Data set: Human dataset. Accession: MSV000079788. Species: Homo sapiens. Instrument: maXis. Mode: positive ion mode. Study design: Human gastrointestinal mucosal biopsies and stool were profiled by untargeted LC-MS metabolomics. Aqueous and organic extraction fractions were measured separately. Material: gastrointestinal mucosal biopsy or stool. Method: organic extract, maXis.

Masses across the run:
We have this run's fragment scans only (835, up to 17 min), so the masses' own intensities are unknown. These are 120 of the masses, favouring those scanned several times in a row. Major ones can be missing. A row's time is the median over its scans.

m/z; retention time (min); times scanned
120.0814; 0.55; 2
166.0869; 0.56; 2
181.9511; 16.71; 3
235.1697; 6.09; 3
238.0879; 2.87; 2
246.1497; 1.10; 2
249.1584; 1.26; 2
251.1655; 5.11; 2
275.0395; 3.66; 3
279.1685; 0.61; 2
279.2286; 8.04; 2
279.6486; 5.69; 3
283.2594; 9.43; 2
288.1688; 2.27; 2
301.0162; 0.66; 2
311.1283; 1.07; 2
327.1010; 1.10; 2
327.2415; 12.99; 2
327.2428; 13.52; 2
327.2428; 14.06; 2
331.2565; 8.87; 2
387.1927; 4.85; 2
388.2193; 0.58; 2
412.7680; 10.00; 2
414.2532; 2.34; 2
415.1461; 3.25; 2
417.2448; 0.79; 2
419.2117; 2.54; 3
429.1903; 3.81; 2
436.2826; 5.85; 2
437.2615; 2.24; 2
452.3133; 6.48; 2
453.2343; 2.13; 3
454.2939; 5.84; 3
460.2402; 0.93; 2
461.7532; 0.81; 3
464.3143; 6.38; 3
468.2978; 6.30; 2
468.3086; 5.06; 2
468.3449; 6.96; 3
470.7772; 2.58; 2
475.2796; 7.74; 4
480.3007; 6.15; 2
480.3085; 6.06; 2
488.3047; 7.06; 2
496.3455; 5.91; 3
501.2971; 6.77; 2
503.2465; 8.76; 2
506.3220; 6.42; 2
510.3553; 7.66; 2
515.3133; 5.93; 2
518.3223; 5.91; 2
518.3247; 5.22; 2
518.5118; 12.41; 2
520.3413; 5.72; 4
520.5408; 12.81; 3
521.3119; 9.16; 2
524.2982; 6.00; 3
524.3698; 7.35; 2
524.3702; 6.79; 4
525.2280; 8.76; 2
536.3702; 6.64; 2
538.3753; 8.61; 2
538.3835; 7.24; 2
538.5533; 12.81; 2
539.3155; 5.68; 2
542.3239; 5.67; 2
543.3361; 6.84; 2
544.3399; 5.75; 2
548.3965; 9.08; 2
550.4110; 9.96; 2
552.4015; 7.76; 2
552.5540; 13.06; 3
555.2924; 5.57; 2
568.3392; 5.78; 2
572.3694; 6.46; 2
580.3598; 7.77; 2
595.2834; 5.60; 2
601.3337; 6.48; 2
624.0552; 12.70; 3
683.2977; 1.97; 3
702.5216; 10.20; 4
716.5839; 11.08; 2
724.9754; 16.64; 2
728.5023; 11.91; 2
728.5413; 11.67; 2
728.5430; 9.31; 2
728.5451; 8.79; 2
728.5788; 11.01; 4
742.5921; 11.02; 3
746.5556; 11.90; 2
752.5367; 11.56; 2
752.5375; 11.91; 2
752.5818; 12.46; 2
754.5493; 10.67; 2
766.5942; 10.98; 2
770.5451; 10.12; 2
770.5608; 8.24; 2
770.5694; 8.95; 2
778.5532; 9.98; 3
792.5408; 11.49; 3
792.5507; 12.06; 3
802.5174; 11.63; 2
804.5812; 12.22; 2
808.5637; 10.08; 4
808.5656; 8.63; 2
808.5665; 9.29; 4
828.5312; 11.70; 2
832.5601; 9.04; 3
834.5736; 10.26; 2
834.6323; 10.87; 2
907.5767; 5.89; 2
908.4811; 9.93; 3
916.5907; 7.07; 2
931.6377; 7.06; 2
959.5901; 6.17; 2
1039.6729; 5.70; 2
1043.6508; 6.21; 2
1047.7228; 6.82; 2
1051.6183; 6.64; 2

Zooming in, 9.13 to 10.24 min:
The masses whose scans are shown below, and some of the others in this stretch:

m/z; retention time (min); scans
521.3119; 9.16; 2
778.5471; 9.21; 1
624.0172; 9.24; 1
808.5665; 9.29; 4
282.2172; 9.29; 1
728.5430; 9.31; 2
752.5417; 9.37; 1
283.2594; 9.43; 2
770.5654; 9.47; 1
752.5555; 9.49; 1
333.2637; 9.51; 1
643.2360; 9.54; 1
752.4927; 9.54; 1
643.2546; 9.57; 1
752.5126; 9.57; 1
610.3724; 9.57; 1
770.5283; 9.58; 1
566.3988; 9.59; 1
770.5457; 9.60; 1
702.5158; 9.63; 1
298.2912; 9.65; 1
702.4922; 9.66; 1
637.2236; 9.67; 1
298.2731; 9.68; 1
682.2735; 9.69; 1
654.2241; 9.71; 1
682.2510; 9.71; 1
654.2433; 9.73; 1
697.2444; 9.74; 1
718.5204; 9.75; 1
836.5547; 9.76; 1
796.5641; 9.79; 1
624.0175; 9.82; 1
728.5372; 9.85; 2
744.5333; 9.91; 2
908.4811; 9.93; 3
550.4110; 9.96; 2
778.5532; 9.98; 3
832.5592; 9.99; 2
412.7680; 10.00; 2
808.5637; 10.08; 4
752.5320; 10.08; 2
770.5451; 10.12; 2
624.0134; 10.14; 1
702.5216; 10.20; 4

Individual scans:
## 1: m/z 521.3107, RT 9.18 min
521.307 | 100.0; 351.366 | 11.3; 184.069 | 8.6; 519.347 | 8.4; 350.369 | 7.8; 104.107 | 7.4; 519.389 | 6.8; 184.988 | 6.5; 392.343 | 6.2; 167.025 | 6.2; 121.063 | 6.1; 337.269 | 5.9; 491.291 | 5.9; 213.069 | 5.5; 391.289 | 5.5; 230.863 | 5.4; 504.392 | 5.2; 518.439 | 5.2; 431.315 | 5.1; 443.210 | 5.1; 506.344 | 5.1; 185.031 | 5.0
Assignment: Ion formula probably C27H46NaO8+. The call may need more than this one scan.

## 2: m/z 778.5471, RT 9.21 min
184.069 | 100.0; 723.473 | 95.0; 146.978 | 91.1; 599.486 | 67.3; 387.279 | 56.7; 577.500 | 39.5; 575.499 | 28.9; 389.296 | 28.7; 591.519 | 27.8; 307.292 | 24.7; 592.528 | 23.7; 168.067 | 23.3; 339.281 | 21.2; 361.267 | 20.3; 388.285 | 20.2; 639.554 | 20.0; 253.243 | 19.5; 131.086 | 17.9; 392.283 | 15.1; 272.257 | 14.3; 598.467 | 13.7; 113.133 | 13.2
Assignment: Fragments with one fitting formula: 131.086 C10H11+, 113.133 C8H17+.

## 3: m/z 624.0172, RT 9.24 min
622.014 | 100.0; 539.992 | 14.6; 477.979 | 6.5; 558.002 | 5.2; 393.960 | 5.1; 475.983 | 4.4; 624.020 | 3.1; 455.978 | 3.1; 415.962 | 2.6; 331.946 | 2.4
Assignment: Reads as inorganic or metal-containing ion.

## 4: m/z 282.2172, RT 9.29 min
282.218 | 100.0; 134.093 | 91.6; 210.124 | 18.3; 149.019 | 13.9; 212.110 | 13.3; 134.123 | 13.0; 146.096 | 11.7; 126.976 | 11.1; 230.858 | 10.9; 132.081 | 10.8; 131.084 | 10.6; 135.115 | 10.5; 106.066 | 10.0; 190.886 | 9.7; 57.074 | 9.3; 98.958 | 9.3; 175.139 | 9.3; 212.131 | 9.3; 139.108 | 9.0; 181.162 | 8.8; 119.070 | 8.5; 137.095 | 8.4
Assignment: Fragments with one fitting formula: 132.081 C9H10N+, 106.066 C7H8N+.

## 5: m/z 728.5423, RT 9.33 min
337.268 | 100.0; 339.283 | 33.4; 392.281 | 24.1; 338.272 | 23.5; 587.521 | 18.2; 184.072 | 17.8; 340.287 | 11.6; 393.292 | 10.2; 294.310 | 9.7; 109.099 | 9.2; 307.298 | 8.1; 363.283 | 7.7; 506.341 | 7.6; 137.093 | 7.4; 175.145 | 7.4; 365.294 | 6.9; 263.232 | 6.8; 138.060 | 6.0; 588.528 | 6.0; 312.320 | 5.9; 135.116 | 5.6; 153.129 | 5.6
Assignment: Mass differences fit C2H8NO4P to 587.521. Fragments with one fitting formula: 153.129 C10H17O+.

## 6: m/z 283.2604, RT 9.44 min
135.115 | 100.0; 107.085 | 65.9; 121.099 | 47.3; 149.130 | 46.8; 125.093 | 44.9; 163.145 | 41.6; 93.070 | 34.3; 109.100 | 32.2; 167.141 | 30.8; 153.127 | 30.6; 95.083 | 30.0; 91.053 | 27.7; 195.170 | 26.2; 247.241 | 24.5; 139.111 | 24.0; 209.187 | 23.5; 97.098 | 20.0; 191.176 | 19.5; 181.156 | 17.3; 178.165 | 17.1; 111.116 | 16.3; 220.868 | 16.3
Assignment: Mass differences fit 2 H2O to 247.241. Fragments with one fitting formula: 111.116 C8H15+.

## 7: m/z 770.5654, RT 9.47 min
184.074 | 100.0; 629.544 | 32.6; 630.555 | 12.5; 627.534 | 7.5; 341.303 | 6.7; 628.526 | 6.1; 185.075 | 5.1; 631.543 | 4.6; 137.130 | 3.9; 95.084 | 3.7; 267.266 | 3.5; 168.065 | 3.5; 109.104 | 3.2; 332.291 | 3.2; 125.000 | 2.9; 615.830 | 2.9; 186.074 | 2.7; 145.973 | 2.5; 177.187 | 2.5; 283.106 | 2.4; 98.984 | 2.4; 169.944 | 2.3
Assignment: Ion formula probably C43H81NO8P+. This scan alone may not settle the call.
Peak assignments: 184.074: C5H15NO4P+; 341.303: C21H41O3+; 627.534: C41H71O4+; 630.555: C37H77NO4P+ (loss of C6H4O4); 631.543: C37H76O5P+ (loss of C6H5NO3)

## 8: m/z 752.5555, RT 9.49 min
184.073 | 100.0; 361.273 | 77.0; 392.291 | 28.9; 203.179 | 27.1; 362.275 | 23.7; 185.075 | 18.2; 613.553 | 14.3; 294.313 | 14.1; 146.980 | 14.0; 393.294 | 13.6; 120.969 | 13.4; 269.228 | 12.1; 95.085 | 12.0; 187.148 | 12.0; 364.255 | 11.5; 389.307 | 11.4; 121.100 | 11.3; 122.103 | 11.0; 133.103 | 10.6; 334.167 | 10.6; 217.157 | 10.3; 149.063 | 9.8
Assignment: Ion formula probably C43H79NO7P+.
Peak assignments: 95.085: C7H11+; 120.969: C2H2O4P+; 184.073: C5H15NO4P+; 187.148: C14H19+; 203.179: C15H23+; 217.157: C15H21O+; 269.228: C20H29+; 361.273: C23H37O3+; 389.307: C25H41O3+; 392.291: C20H43NO4P+

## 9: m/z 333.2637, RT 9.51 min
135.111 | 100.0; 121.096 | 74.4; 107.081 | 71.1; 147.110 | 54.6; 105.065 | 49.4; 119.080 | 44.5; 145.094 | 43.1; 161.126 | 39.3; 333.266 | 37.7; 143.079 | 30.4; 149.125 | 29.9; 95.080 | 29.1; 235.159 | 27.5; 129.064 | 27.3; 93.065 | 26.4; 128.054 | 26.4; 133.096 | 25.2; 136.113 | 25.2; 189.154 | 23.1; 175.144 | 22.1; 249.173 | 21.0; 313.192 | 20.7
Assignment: Fragments with one fitting formula: 133.096 C5H13N2O2+, 119.080 C4H11N2O2+, 105.065 C3H9N2O2+.

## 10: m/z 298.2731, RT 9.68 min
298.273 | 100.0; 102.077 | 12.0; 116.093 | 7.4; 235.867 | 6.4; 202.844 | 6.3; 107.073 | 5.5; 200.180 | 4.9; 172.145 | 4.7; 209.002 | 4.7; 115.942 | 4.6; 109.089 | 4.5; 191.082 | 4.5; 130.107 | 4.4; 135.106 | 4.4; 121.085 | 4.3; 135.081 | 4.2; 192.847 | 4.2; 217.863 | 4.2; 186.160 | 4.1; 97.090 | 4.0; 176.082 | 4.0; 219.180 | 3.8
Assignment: Unassigned.

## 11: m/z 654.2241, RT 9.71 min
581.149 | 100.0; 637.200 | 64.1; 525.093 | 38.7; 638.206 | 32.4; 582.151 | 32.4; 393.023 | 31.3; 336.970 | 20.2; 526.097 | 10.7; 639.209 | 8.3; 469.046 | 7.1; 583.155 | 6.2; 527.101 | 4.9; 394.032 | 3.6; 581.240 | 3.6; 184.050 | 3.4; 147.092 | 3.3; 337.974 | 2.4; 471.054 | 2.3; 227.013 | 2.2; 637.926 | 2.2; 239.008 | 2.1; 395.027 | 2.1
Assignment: Mass differences fit NH3 to 637.200. Tentative formulas, best first: C36H36N3O7S+, score 0.12.

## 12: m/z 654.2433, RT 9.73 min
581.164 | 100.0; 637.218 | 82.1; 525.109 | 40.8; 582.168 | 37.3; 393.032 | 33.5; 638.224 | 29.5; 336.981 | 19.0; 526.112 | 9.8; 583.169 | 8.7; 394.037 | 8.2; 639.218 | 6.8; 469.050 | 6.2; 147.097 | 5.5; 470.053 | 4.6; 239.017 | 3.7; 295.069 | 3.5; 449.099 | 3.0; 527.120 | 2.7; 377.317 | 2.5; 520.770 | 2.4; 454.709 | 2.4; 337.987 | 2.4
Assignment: Mass differences fit NH3 to 637.218.

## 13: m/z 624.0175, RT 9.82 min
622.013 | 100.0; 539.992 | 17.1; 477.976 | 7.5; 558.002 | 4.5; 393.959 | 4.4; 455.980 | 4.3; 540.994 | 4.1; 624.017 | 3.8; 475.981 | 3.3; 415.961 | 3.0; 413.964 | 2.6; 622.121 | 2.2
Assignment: Reads as inorganic or metal-containing ion.

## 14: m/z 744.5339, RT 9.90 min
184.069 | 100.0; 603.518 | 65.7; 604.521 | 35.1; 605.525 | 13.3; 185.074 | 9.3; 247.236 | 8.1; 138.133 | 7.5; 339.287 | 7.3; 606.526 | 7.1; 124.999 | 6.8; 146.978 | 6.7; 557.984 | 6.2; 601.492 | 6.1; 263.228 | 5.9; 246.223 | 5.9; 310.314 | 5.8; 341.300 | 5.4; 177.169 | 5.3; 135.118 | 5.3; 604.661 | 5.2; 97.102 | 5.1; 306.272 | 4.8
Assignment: Mass differences fit C2H8NO4P to 603.518. Fragments with one fitting formula: 135.118 C10H15+, 97.102 C7H13+.

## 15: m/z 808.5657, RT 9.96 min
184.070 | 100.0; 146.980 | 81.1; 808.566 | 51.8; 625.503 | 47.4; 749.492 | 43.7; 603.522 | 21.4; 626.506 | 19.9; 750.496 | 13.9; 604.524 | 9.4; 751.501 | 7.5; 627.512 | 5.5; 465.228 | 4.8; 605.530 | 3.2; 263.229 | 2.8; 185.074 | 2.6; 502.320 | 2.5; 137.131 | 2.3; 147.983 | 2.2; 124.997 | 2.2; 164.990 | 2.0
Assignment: Ion formula probably C42H83NO11P+. This scan alone may not settle the call.
Ranked candidates for C42H82NO11P [M+H]+: CCCCCCCCCCCCCCCC(=O)OCC(COP(=O)([O-])OCC[N+](C)(C)C)OC(=O)CCCCCCCC1OOC(CCCCCCCC)O1, p=25%; none of these, p=75%
Peak assignments: 465.228: C21H38O9P+; 625.503: C37H69O7+ (loss of C5H14NO4P); 749.492: C39H74O11P+ (loss of C3H9N); 808.566: precursor

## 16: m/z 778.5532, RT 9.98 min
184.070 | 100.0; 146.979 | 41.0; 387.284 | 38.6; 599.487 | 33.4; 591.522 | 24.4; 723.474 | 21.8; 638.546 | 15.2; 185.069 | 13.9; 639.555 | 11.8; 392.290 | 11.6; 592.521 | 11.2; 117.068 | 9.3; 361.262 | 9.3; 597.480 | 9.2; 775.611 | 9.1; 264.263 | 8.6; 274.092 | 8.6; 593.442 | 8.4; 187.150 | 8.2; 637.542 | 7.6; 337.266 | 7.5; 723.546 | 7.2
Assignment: Ion formula probably C41H81NO10P+. This scan alone may not settle the call.
Peak assignments: 187.150: C14H19+; 274.092: C11H16NO7+; 392.290: C20H43NO4P+; 599.487: C35H67O7+ (loss of C6H14NO3P); 637.542: C39H73O6+ (loss of C2H8NO4P); 638.546: C35H77NO6P+ (loss of C6H4O4); 639.555: C39H75O6+ (loss of C2H6NO4P)

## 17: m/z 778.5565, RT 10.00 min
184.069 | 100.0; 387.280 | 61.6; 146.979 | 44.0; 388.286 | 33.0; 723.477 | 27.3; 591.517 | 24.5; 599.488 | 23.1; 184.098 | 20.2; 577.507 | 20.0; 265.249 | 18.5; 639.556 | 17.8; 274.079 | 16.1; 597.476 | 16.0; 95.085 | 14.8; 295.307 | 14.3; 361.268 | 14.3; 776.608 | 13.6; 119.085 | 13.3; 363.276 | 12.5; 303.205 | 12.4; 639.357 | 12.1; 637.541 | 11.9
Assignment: Ion formula probably C41H81NO10P+. This scan alone may not settle the call.
Peak assignments: 95.085: C7H11+; 119.085: C9H11+; 184.098: C9H14NO3+; 363.276: C19H39O6+; 388.286: C24H38NO3+; 599.488: C35H67O7+ (loss of C6H14NO3P); 637.541: C39H73O6+ (loss of C2H8NO4P); 639.556: C39H75O6+ (loss of C2H6NO4P)

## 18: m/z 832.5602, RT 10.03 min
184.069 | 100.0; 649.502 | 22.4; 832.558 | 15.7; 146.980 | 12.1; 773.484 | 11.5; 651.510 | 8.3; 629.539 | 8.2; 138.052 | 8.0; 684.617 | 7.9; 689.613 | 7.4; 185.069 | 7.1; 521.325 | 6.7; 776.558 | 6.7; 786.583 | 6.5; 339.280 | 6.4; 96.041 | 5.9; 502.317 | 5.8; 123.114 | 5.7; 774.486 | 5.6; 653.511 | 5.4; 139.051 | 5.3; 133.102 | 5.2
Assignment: Mass differences fit C3H9N to 773.484. Fragments with one fitting formula: 133.102 C10H13+.

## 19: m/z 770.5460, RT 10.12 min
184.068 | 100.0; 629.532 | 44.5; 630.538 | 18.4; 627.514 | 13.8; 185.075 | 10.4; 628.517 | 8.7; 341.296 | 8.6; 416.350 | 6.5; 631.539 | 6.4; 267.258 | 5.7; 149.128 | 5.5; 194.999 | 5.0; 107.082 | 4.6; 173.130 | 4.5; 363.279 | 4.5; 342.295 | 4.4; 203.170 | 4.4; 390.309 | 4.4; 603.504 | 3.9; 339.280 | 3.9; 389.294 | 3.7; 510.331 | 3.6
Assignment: Mass differences fit C2H8NO4P to 629.532. Fragments with one fitting formula: 149.128 C6H17N2O2+.

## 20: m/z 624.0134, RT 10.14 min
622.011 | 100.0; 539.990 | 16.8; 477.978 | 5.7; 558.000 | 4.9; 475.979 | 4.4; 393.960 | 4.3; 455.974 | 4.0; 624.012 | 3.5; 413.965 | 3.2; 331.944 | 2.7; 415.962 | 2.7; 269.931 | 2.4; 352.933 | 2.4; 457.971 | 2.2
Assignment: Reads as inorganic or metal-containing ion.

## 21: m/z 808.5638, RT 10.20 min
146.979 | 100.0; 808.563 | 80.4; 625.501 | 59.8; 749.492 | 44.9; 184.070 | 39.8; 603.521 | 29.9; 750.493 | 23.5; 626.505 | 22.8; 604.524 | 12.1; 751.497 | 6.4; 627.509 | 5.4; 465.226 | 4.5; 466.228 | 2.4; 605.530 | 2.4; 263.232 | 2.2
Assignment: Ion formula probably C42H83NO11P+. This scan alone may not settle the call.
Ranked candidates for C42H82NO11P [M+H]+: CCCCCCCCCCCCCCCC(=O)OCC(COP(=O)([O-])OCC[N+](C)(C)C)OC(=O)CCCCCCCC1OOC(CCCCCCCC)O1, p=24%; none of these, p=76%
Peak assignments: 465.226: C21H38O9P+; 603.521: C35H71O7+; 749.492: C39H74O11P+ (loss of C3H9N); 750.493: C38H73NO11P+ (loss of C4H10); 808.563: precursor

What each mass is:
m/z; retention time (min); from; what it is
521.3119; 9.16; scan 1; tentatively C27H46NaO8+
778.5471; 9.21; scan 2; unlabelled
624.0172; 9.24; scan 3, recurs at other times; probably an inorganic or metal-containing ion (perhaps background, or a peak's tail)
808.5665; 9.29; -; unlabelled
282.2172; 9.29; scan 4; unlabelled
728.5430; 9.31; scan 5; unlabelled
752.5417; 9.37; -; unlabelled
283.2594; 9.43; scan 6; unlabelled
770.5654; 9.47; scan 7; tentatively C43H81NO8P+
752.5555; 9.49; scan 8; tentatively C43H79NO7P+
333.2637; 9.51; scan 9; unlabelled
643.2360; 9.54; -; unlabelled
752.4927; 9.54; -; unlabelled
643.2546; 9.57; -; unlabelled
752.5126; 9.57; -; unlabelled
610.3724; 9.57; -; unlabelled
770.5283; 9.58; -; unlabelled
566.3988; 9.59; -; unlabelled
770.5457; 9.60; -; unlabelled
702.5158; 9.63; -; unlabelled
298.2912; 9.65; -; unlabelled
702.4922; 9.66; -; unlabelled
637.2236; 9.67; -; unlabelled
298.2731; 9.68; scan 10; unlabelled
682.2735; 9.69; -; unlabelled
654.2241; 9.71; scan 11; unlabelled
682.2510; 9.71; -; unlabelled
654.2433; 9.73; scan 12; unlabelled
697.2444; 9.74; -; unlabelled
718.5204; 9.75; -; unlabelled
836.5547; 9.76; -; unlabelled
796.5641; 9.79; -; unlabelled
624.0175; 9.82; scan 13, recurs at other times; probably an inorganic or metal-containing ion (perhaps background, or a peak's tail)
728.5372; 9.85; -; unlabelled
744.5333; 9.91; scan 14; unlabelled
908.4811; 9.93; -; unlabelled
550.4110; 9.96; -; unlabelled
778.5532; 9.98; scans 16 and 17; tentatively C41H81NO10P+
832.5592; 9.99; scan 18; unlabelled
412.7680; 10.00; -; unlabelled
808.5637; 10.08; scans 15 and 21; tentatively C42H83NO11P+
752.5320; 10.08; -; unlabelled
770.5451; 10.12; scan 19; unlabelled
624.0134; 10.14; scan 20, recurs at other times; probably an inorganic or metal-containing ion (perhaps background, or a peak's tail)
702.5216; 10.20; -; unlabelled